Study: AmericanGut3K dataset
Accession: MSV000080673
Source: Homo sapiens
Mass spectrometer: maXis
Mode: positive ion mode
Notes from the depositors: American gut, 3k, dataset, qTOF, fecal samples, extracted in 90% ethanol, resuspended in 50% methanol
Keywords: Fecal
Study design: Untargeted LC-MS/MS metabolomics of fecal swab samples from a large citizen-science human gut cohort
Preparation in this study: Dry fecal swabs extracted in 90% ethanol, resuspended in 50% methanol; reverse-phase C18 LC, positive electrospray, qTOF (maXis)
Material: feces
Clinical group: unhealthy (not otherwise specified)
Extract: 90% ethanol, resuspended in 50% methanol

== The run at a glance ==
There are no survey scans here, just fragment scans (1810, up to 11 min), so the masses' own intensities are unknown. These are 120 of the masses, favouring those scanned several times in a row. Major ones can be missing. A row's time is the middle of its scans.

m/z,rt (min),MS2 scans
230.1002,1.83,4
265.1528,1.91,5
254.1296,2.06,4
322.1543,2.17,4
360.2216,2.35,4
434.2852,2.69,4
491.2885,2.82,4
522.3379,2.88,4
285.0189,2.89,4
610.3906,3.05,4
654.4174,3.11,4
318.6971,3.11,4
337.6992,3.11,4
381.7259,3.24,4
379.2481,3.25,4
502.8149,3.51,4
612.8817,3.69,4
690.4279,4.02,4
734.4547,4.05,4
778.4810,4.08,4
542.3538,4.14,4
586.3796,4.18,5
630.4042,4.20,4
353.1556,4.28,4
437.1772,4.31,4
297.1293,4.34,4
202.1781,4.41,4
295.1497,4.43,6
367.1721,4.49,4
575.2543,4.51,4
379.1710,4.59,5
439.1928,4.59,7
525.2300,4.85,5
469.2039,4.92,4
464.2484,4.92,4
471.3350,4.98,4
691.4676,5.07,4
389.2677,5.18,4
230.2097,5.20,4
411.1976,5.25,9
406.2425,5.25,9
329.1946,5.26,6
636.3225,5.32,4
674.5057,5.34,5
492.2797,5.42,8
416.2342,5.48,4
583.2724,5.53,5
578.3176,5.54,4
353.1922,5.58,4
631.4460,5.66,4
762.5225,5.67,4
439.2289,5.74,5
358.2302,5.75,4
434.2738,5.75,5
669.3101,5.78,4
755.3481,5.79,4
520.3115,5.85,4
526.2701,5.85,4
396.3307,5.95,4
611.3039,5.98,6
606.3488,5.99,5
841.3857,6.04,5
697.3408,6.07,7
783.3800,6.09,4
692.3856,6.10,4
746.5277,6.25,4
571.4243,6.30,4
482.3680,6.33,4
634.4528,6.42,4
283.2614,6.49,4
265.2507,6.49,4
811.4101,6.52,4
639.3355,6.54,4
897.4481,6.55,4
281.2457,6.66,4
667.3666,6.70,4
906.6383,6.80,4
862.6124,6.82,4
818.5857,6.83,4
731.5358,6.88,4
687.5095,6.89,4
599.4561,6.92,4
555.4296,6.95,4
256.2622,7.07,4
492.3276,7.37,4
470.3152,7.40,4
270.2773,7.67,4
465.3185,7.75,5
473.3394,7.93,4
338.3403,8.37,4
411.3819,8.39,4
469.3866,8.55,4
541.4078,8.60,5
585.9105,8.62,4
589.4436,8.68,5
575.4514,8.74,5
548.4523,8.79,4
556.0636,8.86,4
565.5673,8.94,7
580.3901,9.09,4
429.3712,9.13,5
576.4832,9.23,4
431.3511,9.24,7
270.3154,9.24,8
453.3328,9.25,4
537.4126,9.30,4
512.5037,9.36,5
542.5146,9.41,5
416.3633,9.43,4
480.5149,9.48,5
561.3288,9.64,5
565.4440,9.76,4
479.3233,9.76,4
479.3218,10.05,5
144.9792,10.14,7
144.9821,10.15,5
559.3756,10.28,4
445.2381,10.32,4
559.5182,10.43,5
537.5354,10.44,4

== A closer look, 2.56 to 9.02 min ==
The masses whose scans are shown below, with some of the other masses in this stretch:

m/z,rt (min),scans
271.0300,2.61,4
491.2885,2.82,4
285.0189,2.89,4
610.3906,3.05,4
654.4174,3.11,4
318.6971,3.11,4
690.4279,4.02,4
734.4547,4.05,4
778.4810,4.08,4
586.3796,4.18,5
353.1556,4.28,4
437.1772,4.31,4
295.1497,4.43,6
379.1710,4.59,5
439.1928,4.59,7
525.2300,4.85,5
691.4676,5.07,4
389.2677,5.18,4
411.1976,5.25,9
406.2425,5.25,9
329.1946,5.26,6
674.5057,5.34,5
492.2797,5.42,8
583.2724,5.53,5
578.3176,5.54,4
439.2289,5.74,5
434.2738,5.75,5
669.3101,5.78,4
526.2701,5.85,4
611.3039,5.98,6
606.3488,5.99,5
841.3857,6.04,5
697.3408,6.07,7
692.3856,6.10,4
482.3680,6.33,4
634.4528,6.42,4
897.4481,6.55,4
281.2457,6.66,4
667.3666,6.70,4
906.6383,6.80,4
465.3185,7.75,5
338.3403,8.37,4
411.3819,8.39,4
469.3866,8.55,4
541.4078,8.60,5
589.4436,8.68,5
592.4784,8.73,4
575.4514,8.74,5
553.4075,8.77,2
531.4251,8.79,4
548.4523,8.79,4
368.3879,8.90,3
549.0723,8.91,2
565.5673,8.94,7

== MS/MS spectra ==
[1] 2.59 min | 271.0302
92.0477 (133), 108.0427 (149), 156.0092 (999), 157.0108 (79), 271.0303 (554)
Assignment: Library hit: sulfamethizole; C9H10N4O2S2; [M+H]+; Cc1nnc(NS(=O)(=O)c2ccc(N)cc2)s1. Isomers are not excluded. Class: Benzene and substituted derivatives.
Assigned peaks:
108.0427 = C4H4N4+•
156.0092 = C4H4N4OS+•
271.0303 = precursor

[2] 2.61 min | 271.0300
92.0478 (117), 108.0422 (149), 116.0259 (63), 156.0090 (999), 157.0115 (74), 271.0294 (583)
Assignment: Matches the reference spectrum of sulfamethizole. Formula C9H10N4O2S2, ion [M+H]+, structure Cc1nnc(NS(=O)(=O)c2ccc(N)cc2)s1. Class: Benzene and substituted derivatives.
Assigned peaks:
108.0422 = C4H4N4+•
156.0090 = C4H4N4OS+•
271.0294 = precursor

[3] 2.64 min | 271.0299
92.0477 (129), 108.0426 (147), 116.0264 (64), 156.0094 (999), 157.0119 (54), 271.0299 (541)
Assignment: sulfamethizole, C9H10N4O2S2, [M+H]+, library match (level 2). SMILES Cc1nnc(NS(=O)(=O)c2ccc(N)cc2)s1. (Benzenoids / Benzene and substituted derivatives).
Assigned peaks:
108.0426 = C4H4N4+•
156.0094 = C4H4N4OS+•
271.0299 = precursor

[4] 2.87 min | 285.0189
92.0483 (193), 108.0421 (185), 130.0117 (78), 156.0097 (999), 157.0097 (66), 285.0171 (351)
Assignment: [M+H]+ of Sulfachloropyridazine (C10H9ClN4O2S); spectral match. Nc1ccc(S(=O)(=O)Nc2ccc(Cl)nn2)cc1. (Benzene and substituted derivatives).
Assigned peaks:
92.0483 = C6H6N+ (*c1ccc(N)cc1)
108.0421 = C4H4N4+•
156.0097 = C4H4N4OS+•
285.0171 = precursor

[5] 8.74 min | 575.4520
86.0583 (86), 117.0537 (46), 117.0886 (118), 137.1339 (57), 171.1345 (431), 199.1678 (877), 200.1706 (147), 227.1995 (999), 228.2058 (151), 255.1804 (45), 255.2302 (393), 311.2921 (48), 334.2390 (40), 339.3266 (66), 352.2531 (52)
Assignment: The ion is C32H63O8+. A better scan would help confirm this.
Assigned peaks:
117.0537 = C5H9O3+
199.1678 = C12H23O2+
227.1995 = C14H27O2+
255.2302 = C16H31O2+
311.2921 = C20H39O2+
339.3266 = C22H43O2+
Structure candidates for C32H62O8 [M+H]+, most likely first:
CCCCCCCCCCCC(=O)OCCOCCOCCOCCOCCOC(=O)CCCCCCCCC 0.10
something else 0.90

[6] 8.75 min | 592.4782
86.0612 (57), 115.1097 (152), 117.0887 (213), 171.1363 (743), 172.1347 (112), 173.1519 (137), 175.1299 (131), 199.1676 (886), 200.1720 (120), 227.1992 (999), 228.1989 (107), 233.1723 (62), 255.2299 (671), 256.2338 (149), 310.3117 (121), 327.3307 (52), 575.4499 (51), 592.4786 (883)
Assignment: Tentative composition C32H66NO8+. This ion alone may not settle the call.
Assigned peaks:
199.1676 = C12H23O2+
227.1992 = C14H27O2+
255.2299 = C16H31O2+
310.3117 = C20H40NO+
575.4499 = C32H63O8+ (loss of NH3)
592.4786 = precursor

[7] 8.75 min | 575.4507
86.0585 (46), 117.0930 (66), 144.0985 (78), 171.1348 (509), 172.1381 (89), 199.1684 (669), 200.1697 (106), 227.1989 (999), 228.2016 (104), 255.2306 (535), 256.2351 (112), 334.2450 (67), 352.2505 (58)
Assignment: The ion is C32H63O8+. A better scan would help confirm this.
Assigned peaks:
199.1684 = C12H23O2+
227.1989 = C14H27O2+
255.2306 = C16H31O2+
Structure candidates for C32H62O8 [M+H]+, most likely first:
CCCCCCCCCCCC(=O)OCCOCCOCCOCCOCCOC(=O)CCCCCCCCC 0.10
something else 0.90

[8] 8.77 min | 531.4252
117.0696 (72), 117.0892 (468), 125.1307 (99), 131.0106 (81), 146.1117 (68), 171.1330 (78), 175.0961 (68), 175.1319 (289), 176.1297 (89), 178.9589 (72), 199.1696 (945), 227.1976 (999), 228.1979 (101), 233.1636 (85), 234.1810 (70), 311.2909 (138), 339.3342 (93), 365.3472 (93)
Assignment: The ion is C30H59O7+. A better scan would help confirm this. Some main peaks are unassigned, so the spectrum may be mixed.

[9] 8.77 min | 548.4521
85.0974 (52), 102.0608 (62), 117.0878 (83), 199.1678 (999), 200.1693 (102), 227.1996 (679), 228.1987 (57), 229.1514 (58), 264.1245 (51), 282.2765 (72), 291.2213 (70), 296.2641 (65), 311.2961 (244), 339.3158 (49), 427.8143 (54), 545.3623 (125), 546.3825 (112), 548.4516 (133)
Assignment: Tentative composition C30H62NO7+. A better scan would help confirm this.
Assigned peaks:
199.1678 = C12H23O2+
227.1996 = C14H27O2+
548.4516 = precursor

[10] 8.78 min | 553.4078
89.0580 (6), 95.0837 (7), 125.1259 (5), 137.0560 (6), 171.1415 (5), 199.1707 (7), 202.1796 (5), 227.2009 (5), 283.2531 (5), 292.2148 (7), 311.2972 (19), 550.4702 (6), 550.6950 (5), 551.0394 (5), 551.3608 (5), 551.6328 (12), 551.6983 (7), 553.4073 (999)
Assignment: The ion is C30H58NaO7+. This ion alone may not settle the call.

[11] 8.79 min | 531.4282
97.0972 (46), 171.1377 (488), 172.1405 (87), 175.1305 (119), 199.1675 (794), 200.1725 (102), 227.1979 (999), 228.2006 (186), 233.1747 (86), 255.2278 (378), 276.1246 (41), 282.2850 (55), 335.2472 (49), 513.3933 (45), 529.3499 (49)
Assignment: The ion is C30H59O7+. A better scan would help confirm this. Some main peaks are unassigned, so the spectrum may be mixed.

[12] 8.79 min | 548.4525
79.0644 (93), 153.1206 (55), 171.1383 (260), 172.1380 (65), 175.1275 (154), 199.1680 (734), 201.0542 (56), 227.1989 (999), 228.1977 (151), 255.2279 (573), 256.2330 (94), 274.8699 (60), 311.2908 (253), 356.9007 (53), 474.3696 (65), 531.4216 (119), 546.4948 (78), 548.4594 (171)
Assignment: Tentative composition C30H62NO7+. A better scan would help confirm this.
Assigned peaks:
171.1383 = C10H19O2+
199.1680 = C12H23O2+
227.1989 = C14H27O2+
531.4216 = C30H59O7+ (loss of NH3)

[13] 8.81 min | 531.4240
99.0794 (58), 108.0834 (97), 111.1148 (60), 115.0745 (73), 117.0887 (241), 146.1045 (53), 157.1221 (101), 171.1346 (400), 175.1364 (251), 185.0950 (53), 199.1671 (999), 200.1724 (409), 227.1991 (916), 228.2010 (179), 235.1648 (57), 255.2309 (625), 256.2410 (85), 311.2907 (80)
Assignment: The ion is C30H59O7+. A better scan would help confirm this. Some main peaks are unassigned, so the spectrum may be mixed.

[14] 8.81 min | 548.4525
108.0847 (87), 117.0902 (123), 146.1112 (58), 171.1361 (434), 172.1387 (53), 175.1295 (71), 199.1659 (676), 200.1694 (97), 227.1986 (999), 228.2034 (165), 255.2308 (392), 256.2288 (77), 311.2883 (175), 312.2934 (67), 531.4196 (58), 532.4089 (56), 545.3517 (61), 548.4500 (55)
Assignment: Tentative composition C30H62NO7+. A better scan would help confirm this.
Assigned peaks:
117.0902 = C6H13O2+
227.1986 = C14H27O2+
255.2308 = C16H31O2+
548.4500 = precursor

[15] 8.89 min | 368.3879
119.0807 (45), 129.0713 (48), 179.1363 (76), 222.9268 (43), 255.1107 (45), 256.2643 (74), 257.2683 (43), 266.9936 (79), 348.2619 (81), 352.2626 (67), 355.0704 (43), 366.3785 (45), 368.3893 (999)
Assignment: The ion is C24H50NO+. A better scan would help confirm this.

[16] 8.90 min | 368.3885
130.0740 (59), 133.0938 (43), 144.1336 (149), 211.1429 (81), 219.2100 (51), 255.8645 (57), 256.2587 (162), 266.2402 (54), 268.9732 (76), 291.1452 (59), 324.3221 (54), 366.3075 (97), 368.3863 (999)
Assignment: Tentative composition C24H50NO+.

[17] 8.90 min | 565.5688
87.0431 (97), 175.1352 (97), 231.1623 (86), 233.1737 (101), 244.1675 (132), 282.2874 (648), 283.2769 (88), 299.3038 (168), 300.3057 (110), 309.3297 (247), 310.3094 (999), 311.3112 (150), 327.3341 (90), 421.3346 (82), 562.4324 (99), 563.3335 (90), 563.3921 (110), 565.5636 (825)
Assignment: Tentative composition C36H73N2O2+. A better scan would help confirm this.

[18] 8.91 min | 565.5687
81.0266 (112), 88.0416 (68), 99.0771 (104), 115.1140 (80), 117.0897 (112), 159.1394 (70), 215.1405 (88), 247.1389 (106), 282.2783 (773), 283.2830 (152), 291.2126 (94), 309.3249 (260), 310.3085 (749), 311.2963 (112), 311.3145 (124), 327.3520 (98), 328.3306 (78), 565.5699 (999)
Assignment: Formula candidates: C36H73N2O2+, score 0.19.

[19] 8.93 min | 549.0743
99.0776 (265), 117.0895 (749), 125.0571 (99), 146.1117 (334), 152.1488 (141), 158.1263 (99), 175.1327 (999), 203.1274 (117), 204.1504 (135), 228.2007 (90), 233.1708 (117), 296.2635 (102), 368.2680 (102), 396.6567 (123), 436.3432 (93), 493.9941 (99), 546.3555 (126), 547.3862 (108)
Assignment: No confident match or formula.

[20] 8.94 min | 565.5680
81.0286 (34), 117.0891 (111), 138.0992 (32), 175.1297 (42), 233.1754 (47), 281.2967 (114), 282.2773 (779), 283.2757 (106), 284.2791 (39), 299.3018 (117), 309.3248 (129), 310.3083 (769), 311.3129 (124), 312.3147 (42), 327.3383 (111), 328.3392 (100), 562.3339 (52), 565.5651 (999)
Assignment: Tentatively N-[2-(hexadecanoylamino)ethyl]octadecanamide, CCCCCCCCCCCCCCCCCC(=O)NCCNC(=O)CCCCCCCCCCCCCCC or a related isomer (C36H72N2O2, [M+H]+). A better scan would help confirm this.
Assigned peaks:
282.2773 = C18H36NO+
309.3248 = C20H41N2+
310.3083 = C20H40NO+
327.3383 = C20H43N2O+
565.5651 = precursor

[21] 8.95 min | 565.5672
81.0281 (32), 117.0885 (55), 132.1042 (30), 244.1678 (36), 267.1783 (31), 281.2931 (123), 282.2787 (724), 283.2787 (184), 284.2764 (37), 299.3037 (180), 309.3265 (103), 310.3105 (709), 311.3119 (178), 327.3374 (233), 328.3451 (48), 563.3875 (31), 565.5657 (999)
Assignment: [M+H]+ of C36H72N2O2; probably N-[2-(hexadecanoylamino)ethyl]octadecanamide, CCCCCCCCCCCCCCCCCC(=O)NCCNC(=O)CCCCCCCCCCCCCCC or a near isomer.
Assigned peaks:
281.2931 = C18H37N2+
282.2787 = C18H36NO+
299.3037 = C18H39N2O+
309.3265 = C20H41N2+
310.3105 = C20H40NO+
327.3374 = C20H43N2O+
565.5657 = precursor

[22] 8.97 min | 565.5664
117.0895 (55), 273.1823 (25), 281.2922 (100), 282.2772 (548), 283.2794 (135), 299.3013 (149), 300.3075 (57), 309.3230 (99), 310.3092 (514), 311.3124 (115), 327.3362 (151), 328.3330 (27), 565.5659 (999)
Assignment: [M+H]+ of C36H72N2O2; probably N-[2-(hexadecanoylamino)ethyl]octadecanamide, CCCCCCCCCCCCCCCCCC(=O)NCCNC(=O)CCCCCCCCCCCCCCC or a near isomer. Class: Fatty Acyls. A better scan would help confirm this.
Assigned peaks:
282.2772 = C18H36NO+
310.3092 = C20H40NO+
327.3362 = C20H43N2O+
565.5659 = precursor

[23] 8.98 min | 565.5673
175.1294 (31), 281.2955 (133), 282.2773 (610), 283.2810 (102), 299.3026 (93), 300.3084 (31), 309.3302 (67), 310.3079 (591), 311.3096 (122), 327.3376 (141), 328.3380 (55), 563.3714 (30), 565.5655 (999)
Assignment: [M+H]+ of C36H72N2O2; probably N-[2-(hexadecanoylamino)ethyl]octadecanamide, CCCCCCCCCCCCCCCCCC(=O)NCCNC(=O)CCCCCCCCCCCCCCC or a near isomer. Class: Fatty Acyls. A better scan would help confirm this.
Assigned peaks:
281.2955 = C18H37N2+
282.2773 = C18H36NO+
310.3079 = C20H40NO+
327.3376 = C20H43N2O+
565.5655 = precursor

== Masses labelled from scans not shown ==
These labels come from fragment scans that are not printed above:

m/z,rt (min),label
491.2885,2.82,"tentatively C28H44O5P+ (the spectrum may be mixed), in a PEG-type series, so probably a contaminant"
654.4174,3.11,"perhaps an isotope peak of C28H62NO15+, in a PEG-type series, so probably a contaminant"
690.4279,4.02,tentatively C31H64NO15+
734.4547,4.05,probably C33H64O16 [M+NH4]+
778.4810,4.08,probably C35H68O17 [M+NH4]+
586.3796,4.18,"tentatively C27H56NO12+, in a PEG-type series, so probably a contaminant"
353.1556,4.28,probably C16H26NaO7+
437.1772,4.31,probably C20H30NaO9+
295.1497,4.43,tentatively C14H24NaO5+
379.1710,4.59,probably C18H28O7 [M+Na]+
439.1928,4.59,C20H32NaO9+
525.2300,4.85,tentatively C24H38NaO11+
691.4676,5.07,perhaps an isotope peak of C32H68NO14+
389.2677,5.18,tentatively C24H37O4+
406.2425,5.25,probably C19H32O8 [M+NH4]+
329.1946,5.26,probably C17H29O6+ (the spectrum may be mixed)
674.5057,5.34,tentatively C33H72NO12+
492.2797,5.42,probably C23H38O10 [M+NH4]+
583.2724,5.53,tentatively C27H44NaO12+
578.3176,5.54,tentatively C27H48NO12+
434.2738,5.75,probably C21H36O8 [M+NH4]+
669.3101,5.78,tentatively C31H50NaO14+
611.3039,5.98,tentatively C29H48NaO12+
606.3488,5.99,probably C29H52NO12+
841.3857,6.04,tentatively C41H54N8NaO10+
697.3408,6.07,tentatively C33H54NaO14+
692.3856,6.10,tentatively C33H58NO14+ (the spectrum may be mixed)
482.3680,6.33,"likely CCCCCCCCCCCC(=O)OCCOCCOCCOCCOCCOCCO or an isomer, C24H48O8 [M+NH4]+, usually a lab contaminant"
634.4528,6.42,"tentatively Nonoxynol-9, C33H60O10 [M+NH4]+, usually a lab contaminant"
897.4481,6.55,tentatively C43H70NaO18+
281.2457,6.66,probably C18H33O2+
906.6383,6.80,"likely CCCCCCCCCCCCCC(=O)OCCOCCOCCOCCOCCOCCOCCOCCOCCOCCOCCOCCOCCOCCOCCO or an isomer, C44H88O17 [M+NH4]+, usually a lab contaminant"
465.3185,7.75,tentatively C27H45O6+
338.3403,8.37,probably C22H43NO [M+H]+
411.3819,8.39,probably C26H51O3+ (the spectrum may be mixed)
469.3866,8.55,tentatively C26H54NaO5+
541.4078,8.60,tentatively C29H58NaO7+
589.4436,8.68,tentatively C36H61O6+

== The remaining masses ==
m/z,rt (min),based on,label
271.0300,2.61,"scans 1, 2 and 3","putatively sulfamethizole, C9H10N4O2S2 [M+H]+, often an added standard"
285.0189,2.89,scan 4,"putatively Sulfachloropyridazine, C10H9ClN4O2S [M+H]+, often an added standard"
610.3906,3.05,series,"likely an ethoxylated polymer, in a series 44.026 Da apart in neutral mass"
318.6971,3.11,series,"likely an ethoxylated polymer, in a series 44.026 Da apart in neutral mass"
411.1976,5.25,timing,probably [M+Na]+ of the molecule that gives 406.2425 (C19H32O8)
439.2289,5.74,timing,probably [M+Na]+ of the molecule that gives 434.2738 (C21H36O8)
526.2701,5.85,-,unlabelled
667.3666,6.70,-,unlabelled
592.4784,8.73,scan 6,tentatively C32H66NO8+
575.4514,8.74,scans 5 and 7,probably C32H63O8+
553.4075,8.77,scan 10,probably C30H58NaO7+
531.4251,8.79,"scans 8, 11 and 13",probably C30H59O7+ (the spectrum may be mixed)
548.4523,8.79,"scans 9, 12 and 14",tentatively C30H62NO7+
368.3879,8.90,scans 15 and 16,probably C24H50NO+
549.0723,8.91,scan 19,unlabelled
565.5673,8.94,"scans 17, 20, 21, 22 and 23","likely N-[2-(hexadecanoylamino)ethyl]octadecanamide or an isomer, C36H72N2O2 [M+H]+, usually a lab contaminant"

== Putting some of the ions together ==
- At 5.25 min, 2 masses probably come from one molecule, C19H32O8: 406.2425 [M+NH4]+ and 411.1976 [M+Na]+.
- At 5.75 min, 2 masses probably come from one molecule, C21H36O8: 434.2738 [M+NH4]+ and 439.2289 [M+Na]+.